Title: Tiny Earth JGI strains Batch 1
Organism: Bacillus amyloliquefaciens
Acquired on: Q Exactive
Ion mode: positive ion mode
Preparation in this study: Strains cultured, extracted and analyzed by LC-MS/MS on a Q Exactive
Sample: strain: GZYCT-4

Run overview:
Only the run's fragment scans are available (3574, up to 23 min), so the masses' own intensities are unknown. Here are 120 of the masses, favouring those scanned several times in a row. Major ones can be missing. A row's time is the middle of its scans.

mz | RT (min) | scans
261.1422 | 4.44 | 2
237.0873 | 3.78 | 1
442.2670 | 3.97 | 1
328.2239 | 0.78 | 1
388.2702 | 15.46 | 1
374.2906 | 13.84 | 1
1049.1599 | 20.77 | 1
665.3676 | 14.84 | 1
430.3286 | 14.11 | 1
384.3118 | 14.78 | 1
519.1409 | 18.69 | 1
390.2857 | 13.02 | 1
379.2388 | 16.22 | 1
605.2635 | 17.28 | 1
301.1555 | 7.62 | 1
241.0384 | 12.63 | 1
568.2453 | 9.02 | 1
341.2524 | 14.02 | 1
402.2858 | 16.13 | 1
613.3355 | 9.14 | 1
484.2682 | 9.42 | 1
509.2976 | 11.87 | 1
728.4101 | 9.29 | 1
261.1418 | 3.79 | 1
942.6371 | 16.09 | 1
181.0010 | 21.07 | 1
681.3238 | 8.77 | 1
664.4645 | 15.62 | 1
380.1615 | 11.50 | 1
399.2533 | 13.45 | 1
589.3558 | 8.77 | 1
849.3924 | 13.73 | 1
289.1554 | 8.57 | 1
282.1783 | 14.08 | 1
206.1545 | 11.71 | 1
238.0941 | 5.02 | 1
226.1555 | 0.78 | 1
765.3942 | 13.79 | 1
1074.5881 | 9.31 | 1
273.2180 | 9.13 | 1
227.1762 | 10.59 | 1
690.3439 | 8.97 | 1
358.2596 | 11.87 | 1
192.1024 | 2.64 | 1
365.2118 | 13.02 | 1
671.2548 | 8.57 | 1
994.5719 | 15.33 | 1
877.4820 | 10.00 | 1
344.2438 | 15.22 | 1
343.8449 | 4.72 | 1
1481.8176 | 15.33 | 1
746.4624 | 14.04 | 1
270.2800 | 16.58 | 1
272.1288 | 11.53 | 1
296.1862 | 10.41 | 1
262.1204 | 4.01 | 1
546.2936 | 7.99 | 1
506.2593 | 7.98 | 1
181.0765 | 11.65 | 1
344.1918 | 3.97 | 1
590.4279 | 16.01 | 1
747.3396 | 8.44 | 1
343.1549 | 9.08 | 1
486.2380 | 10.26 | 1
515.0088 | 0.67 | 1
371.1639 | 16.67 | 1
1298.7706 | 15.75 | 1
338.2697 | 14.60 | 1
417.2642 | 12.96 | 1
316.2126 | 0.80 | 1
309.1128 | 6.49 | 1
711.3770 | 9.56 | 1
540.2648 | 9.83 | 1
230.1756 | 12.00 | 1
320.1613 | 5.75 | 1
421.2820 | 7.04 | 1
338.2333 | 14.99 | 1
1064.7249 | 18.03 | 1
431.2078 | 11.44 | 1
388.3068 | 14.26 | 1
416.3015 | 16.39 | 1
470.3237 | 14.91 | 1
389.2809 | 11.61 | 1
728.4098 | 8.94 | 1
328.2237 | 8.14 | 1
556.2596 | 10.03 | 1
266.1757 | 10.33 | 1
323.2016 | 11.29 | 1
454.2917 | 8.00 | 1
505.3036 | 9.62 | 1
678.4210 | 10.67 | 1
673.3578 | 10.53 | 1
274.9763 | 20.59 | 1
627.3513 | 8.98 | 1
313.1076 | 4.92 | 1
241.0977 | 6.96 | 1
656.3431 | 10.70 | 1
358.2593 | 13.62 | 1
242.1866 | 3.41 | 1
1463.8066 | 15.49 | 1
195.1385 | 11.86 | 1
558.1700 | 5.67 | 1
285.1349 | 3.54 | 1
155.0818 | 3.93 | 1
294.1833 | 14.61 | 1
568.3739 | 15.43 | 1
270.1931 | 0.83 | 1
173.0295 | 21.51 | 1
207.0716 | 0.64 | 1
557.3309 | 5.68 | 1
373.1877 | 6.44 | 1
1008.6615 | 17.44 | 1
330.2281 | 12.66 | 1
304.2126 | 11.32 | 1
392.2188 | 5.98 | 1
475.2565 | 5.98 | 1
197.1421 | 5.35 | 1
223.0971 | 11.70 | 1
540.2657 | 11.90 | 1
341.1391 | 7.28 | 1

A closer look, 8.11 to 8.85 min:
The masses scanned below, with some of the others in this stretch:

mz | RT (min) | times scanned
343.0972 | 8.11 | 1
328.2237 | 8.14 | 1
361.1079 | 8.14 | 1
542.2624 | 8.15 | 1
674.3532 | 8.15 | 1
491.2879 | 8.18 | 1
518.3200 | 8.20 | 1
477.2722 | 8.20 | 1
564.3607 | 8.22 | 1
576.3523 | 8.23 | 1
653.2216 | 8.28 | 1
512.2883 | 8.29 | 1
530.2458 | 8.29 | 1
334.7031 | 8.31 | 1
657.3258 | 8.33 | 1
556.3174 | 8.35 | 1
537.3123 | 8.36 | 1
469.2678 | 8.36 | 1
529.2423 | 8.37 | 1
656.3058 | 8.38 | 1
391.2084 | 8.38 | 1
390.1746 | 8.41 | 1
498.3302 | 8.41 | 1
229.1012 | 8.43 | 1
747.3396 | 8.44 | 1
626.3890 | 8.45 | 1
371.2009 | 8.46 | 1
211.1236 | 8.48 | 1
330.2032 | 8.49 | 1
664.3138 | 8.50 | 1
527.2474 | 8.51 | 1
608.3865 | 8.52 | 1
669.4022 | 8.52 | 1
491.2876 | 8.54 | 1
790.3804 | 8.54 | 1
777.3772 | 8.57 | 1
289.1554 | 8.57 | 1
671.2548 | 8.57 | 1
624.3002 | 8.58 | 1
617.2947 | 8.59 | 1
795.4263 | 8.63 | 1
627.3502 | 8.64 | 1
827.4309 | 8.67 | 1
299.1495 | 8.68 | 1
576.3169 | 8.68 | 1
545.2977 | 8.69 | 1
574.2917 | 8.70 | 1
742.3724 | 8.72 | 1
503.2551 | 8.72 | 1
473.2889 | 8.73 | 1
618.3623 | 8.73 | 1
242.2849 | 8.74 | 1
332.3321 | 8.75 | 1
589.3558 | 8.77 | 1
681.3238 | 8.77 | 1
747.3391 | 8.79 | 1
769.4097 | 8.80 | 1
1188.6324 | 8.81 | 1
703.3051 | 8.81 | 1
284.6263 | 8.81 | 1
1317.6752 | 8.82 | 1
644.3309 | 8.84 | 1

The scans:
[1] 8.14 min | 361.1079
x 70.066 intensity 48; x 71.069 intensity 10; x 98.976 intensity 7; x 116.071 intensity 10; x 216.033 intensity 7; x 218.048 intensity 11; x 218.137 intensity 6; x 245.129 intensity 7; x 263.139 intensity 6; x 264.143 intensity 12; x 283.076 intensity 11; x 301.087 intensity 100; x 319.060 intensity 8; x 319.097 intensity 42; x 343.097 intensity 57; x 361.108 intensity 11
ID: Precursor loses H2O to 343.097, C2H2O to 319.097, C2H4O2 to 301.087. Fragments with one fitting formula: 116.071 C5H10NO2+. Formula: undetermined. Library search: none.

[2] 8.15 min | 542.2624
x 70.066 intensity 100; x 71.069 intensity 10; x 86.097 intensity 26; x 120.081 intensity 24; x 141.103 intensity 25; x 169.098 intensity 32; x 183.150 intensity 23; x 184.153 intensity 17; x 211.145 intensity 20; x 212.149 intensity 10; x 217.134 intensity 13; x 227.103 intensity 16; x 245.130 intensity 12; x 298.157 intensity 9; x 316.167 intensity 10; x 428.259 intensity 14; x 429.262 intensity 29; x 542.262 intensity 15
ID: Best ion formula, uncertain: C27H36N5O7+. This ion alone may not settle the call. Estimated probability 0.60.
Peak formulas, by exact mass:
- 542.262 C27H36N5O7+ (precursor)
- 316.167 C17H22N3O3+
- 298.157 C17H20N3O2+
- 245.130 C14H17N2O2+
- 227.103 C10H15N2O4+
- 217.134 C13H17N2O+
- 211.145 C11H19N2O2+
- 183.150 C10H19N2O+
- 169.098 C8H13N2O2+
- 141.103 C7H13N2O+
- 120.081 C8H10N+
- 86.097 C5H12N+
- 70.066 C4H8N+

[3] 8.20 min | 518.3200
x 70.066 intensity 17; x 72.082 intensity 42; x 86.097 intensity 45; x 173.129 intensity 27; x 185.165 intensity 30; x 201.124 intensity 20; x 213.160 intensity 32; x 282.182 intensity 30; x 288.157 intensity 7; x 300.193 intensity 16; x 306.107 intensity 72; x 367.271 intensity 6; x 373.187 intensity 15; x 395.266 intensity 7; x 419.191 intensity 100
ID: Likely formula C23H43N5O8 ([M+H]+, ion C23H44N5O8+). Estimated probability 0.92.
Peak formulas, by exact mass:
- 373.187 C18H29O8+
- 306.107 C11H18N2O8+•
- 300.193 C14H26N3O4+
- 288.157 C12H22N3O5+
- 282.182 C14H24N3O3+
- 213.160 C11H21N2O2+
- 201.124 C9H17N2O3+
- 185.165 C10H21N2O+
- 173.129 C8H17N2O2+
- 86.097 C5H12N+
- 72.082 C4H10N+
- 70.066 C4H8N+

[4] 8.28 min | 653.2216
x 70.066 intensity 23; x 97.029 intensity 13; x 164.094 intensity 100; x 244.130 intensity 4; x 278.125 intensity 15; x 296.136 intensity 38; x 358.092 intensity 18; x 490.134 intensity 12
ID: Tentatively CN(C)c1ncnc2c1ncn2C1OC(COP(=O)(O)OCC2OC(n3cnc4c(N(C)C)ncnc43)C(O)C2O)C(O)C1O or a related isomer (C24H33N10O10P, [M+H]+). Estimated probability 0.50. Class: Purine nucleotides.
Chance of each structure for C24H33N10O10P [M+H]+:
- CN(C)c1ncnc2c1ncn2C1OC(COP(=O)(O)OCC2OC(n3cnc4c(N(C)C)ncnc43)C(O)C2O)C(O)C1O 0.35
- CN(C)c1ncnc2c1ncn2C1OC(COP(=O)(O)OC2C(CO)OC(n3cnc4c(N(C)C)ncnc43)C2O)C(O)C1O (in silico) 0.05
- CN(C)c1ncnc2c1ncn2C1OC(COP(=O)(O)OC2C(O)C(CO)OC2n2cnc3c(N(C)C)ncnc32)C(O)C1O (in silico) 0.05
- other 0.55
Peak formulas, by exact mass:
- 164.094 C7H10N5+
- 97.029 C5H5O2+
- 70.066 C4H8N+

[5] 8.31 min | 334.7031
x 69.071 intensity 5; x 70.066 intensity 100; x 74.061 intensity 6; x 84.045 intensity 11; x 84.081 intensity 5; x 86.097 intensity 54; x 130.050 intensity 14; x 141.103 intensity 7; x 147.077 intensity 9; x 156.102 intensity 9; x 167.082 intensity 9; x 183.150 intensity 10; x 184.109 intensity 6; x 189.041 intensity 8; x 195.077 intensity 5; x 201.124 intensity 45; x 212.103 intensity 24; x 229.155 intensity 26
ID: Fragments with one fitting formula: 130.050 C5H8NO3+, 86.097 C5H12N+, 84.081 C5H10N+, 84.045 C4H6NO+. Commonly read as 86.097 (leucine or isoleucine immonium), though other structures fit. Formula: undetermined. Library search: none.

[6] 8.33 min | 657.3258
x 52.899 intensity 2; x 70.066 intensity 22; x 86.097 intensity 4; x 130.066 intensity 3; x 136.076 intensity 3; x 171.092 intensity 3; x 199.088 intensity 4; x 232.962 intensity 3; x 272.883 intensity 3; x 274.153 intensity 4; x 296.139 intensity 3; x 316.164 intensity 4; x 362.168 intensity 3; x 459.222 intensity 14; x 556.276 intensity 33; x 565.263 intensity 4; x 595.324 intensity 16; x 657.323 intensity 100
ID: Likely formula C30H46N6O9 ([M+Na]+, ion C30H46N6NaO9+). Estimated probability 0.84. Class: Polypeptides.
Peak formulas, by exact mass:
- 657.323 C30H46N6NaO9+ (precursor)
- 595.324 C29H44N6NaO6+ (loss of CH2O3)
- 556.276 C26H39N5NaO7+
- 362.168 C13H24N5O7+
- 274.153 C13H21N3NaO2+
- 199.088 C12H11N2O+
- 171.092 C11H11N2+
- 136.076 C8H10NO+
- 130.066 C9H8N+
- 86.097 C5H12N+
- 70.066 C4H8N+

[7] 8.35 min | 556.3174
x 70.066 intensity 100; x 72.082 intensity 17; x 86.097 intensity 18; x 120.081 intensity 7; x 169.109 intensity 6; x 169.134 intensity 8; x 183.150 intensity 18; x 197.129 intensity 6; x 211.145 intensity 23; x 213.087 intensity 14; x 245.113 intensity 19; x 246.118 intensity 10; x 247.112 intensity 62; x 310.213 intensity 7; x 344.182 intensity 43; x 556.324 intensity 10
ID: Best ion formula, uncertain: C26H46N5O6S+. Estimated probability 0.57.
Peak formulas, by exact mass:
- 556.324 C26H46N5O6S+ (precursor)
- 344.182 C15H26N3O6+
- 310.213 C16H28N3O3+
- 247.112 C10H19N2O3S+
- 245.113 C10H17N2O5+
- 213.087 C9H13N2O4+
- 211.145 C11H19N2O2+
- 197.129 C10H17N2O2+
- 183.150 C10H19N2O+
- 169.134 C9H17N2O+
- 169.109 C7H13N4O+
- 120.081 C8H10N+
- 86.097 C5H12N+
- 72.082 C4H10N+
- 70.066 C4H8N+

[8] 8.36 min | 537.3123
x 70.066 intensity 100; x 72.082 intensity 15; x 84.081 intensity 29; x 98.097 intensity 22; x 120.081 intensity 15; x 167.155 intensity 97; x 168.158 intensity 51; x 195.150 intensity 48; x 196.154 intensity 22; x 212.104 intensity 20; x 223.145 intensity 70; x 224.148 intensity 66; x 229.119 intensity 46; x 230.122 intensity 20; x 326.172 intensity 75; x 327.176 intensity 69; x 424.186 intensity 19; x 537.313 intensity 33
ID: Fragments with one fitting formula: 167.155 C10H19N2+, 120.081 C8H10N+, 98.097 C6H12N+, 84.081 C5H10N+. Commonly read as 84.081 (lysine or pipecolate immonium), though other structures fit. Formula: undetermined. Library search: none.

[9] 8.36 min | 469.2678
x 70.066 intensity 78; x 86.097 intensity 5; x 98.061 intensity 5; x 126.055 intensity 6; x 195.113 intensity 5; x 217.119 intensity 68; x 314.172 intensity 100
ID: Fragments with one fitting formula: 126.055 C6H8NO2+, 98.061 C5H8NO+. Formula: undetermined. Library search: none.

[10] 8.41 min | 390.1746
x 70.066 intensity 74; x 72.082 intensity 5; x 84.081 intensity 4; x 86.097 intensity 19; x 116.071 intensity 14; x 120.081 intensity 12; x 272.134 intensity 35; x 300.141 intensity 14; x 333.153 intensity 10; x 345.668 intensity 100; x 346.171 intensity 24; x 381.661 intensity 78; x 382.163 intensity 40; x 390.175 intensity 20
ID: Fragments with one fitting formula: 120.081 C8H10N+, 116.071 C5H10NO2+, 86.097 C5H12N+. Commonly read as 86.097 (leucine or isoleucine immonium), though other structures fit. Formula: undetermined. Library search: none.

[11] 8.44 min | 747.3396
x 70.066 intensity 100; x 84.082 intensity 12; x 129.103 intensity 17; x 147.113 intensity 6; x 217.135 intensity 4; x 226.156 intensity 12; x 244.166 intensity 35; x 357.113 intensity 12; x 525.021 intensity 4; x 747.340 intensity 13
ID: Best ion formula, uncertain: C35H51N6O10S+. Estimated probability 0.59.
Peak formulas, by exact mass:
- 747.340 C35H51N6O10S+ (precursor)
- 244.166 C11H22N3O3+
- 226.156 C11H20N3O2+
- 217.135 C13H17N2O+
- 147.113 C6H15N2O2+
- 129.103 C6H13N2O+
- 84.082 C5H10N+
- 70.066 C4H8N+

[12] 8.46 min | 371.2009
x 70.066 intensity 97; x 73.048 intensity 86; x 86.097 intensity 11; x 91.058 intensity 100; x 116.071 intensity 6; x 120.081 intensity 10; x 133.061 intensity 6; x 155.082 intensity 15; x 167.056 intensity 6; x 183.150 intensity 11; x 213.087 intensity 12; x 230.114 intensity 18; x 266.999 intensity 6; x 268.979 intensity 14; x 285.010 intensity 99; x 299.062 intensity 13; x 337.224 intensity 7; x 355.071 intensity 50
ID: Fragments with one fitting formula: 155.082 C7H11N2O2+, 120.081 C8H10N+, 116.071 C5H10NO2+, 86.097 C5H12N+. Formula: undetermined. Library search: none.

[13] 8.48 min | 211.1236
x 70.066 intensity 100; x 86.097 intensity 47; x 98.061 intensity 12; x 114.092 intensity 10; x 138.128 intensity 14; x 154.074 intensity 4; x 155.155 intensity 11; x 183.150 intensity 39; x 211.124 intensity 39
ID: Likely formula C14H14N2 ([M+H]+, ion C14H15N2+).

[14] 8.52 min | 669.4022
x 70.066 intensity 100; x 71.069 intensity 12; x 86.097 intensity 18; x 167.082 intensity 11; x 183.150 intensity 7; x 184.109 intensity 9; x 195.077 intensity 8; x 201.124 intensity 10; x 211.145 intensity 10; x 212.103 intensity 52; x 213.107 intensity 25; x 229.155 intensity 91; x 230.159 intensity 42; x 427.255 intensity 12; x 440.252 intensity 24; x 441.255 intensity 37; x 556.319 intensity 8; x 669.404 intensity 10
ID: Likely formula C31H53N7O9 ([M+H]+, ion C31H54N7O9+). What was isolated is the M+1 isotope of that ion. Estimated probability 0.74.

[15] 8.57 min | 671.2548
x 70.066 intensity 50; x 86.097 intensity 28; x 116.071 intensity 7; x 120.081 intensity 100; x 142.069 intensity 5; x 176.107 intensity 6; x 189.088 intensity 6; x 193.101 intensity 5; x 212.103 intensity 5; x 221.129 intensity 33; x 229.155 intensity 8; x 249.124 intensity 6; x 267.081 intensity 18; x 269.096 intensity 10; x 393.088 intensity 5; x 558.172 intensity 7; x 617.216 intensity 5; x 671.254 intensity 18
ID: Fragments with one fitting formula: 120.081 C8H10N+, 116.071 C5H10NO2+, 86.097 C5H12N+. Commonly read as 120.081 (phenylalanine immonium), 86.097 (leucine or isoleucine immonium), though other structures fit. Formula: undetermined. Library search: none.

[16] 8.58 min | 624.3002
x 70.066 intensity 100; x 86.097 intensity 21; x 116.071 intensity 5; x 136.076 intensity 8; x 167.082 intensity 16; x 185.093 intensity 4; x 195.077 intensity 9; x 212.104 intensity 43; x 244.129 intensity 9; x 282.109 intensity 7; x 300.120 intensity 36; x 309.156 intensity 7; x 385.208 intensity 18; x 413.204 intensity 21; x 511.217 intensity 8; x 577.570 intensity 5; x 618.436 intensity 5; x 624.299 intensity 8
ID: Fragments with one fitting formula: 136.076 C8H10NO+, 116.071 C5H10NO2+, 86.097 C5H12N+. Commonly read as 86.097 (leucine or isoleucine immonium), though other structures fit. Formula: undetermined. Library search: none.

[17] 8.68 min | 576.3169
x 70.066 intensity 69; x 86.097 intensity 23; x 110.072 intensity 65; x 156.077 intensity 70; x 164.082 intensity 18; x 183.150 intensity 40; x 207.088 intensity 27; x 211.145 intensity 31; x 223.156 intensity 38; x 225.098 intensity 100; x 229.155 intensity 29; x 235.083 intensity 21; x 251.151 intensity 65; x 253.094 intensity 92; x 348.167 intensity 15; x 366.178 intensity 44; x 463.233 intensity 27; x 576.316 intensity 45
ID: Fragments with one fitting formula: 156.077 C6H10N3O2+, 110.072 C5H8N3+, 86.097 C5H12N+. Commonly read as 110.072 (histidine immonium), 86.097 (leucine or isoleucine immonium), though other structures fit. Formula: undetermined. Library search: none.

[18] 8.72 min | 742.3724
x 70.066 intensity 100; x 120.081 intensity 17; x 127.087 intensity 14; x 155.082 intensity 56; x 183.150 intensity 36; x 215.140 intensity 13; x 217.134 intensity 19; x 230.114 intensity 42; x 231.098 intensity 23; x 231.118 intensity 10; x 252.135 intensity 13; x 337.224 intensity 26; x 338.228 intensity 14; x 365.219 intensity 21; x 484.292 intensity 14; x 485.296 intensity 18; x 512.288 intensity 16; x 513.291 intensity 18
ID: Fragments with one fitting formula: 155.082 C7H11N2O2+, 127.087 C6H11N2O+, 120.081 C8H10N+. Commonly read as 120.081 (phenylalanine immonium), though other structures fit. Formula: undetermined. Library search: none.

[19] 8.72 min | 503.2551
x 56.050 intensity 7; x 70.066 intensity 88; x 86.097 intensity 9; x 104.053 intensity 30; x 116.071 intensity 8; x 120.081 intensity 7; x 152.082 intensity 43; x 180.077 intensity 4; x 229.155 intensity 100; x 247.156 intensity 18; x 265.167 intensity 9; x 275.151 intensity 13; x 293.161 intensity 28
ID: Fragments with one fitting formula: 152.082 C7H10N3O+, 120.081 C8H10N+, 116.071 C5H10NO2+, 86.097 C5H12N+. Formula: undetermined. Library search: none.

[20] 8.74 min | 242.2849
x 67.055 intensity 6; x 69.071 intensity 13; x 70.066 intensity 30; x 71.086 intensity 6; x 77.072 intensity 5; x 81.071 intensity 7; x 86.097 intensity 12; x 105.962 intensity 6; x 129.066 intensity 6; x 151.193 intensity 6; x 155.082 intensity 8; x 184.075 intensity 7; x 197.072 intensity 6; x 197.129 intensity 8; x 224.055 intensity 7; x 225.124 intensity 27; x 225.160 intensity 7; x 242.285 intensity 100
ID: Composition C16H36N+; not identified further.

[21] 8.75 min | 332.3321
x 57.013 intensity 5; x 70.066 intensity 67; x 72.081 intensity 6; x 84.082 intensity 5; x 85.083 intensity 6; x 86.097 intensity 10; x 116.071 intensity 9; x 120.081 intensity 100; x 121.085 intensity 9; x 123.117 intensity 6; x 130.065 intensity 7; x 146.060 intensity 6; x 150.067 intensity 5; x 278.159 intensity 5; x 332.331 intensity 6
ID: Best ion formula, uncertain: C23H42N+. Estimated probability 0.80.
Peak formulas, by exact mass:
- 332.331 C23H42N+ (precursor)
- 123.117 C9H15+
- 120.081 C8H10N+
- 86.097 C5H12N+
- 84.082 C5H10N+
- 72.081 C4H10N+
- 70.066 C4H8N+

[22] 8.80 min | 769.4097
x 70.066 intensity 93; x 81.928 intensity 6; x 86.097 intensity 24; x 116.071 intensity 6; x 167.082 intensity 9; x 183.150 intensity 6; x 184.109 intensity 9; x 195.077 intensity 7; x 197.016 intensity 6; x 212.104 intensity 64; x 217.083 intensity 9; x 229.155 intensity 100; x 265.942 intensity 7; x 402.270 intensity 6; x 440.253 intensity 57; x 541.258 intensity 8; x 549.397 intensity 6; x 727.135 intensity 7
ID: Best ion formula, uncertain: C34H57N8O12+. A better scan would help confirm this. Estimated probability 0.70.
Peak formulas, by exact mass:
- 541.258 C18H37N8O11+
- 440.253 C20H34N5O6+
- 229.155 C11H21N2O3+
- 217.083 C8H13N2O5+
- 212.104 C9H14N3O3+
- 195.077 C9H11N2O3+
- 184.109 C8H14N3O2+
- 183.150 C10H19N2O+
- 167.082 C8H11N2O2+
- 116.071 C5H10NO2+
- 86.097 C5H12N+
- 70.066 C4H8N+

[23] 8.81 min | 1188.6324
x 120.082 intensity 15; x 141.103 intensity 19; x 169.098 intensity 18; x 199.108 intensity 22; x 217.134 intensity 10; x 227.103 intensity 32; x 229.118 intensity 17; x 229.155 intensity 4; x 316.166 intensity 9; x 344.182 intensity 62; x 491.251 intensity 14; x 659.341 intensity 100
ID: Fragments with one fitting formula: 169.098 C8H13N2O2+, 141.103 C7H13N2O+, 120.082 C8H10N+. Commonly read as 120.082 (phenylalanine immonium), though other structures fit. Formula: undetermined. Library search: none.

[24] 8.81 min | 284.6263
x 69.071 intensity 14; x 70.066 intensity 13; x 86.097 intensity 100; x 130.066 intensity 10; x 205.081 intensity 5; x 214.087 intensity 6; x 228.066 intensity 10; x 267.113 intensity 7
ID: Formula: undetermined. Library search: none.

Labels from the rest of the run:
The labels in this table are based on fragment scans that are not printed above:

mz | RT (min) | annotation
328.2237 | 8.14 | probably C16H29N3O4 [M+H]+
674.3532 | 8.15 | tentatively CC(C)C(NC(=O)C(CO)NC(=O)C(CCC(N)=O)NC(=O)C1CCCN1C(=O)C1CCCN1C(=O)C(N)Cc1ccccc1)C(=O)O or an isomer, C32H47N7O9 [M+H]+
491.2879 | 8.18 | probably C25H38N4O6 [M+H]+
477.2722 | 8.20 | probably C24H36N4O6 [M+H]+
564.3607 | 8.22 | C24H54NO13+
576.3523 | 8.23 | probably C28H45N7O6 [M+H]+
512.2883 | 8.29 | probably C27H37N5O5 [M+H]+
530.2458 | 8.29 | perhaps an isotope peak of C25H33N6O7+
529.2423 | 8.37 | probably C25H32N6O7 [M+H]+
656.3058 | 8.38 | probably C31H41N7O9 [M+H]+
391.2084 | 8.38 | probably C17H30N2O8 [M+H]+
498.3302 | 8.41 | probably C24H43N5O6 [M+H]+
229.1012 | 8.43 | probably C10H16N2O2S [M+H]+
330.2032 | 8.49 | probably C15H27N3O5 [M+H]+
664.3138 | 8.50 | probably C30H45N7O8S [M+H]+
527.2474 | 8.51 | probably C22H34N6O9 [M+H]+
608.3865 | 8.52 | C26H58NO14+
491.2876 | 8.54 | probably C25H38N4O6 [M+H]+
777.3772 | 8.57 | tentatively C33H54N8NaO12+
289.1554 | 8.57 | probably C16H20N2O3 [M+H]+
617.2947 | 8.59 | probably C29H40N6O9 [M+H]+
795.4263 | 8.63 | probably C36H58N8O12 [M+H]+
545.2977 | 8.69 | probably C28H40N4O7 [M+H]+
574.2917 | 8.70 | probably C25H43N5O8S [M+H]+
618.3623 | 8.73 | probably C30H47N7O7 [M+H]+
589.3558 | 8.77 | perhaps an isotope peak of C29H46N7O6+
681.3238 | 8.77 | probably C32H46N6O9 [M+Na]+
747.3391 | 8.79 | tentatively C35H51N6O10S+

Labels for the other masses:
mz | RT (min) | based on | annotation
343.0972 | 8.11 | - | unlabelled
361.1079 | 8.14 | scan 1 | unlabelled
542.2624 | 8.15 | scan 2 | tentatively C27H36N5O7+
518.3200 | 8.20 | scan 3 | probably C23H43N5O8 [M+H]+
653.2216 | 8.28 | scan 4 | tentatively CN(C)c1ncnc2c1ncn2C1OC(COP(=O)(O)OCC2OC(n3cnc4c(N(C)C)ncnc43)C(O)C2O)C(O)C1O or an isomer, C24H33N10O10P [M+H]+
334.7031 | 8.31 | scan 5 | unlabelled
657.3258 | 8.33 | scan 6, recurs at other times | probably C30H46N6O9 [M+Na]+ (perhaps background, or a peak's tail)
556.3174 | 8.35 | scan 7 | tentatively C26H46N5O6S+
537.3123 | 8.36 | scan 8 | unlabelled
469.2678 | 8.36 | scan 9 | unlabelled
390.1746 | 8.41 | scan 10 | unlabelled
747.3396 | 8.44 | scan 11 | tentatively C35H51N6O10S+
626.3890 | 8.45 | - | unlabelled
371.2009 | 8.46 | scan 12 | unlabelled
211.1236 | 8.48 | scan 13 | probably C14H14N2 [M+H]+
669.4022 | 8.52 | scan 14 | perhaps an isotope peak of C31H54N7O9+
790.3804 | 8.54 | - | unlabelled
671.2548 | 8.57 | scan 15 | unlabelled
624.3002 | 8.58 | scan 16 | unlabelled
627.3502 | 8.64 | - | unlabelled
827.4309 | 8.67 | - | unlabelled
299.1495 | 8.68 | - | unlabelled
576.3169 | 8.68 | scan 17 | unlabelled
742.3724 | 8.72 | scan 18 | unlabelled
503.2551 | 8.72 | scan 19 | unlabelled
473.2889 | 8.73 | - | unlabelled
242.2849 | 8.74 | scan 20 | probably C16H36N+
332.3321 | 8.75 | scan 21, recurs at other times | tentatively C23H42N+ (perhaps background, or a peak's tail)
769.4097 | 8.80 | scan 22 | tentatively C34H57N8O12+
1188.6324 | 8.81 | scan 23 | unlabelled
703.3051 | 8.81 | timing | probably [M+2Na-H]+ of the molecule that gives 681.3238 (C32H46N6O9)
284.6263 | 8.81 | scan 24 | unlabelled
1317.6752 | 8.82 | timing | probably [2M+H]+ of the molecule that gives 681.3238 (C32H46N6O9)
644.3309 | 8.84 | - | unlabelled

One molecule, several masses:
- At 8.77 min, 3 masses probably come from one molecule, C32H46N6O9: 681.3238 [M+Na]+, 703.3051 [M+2Na-H]+ and 1317.6752 [2M+H]+.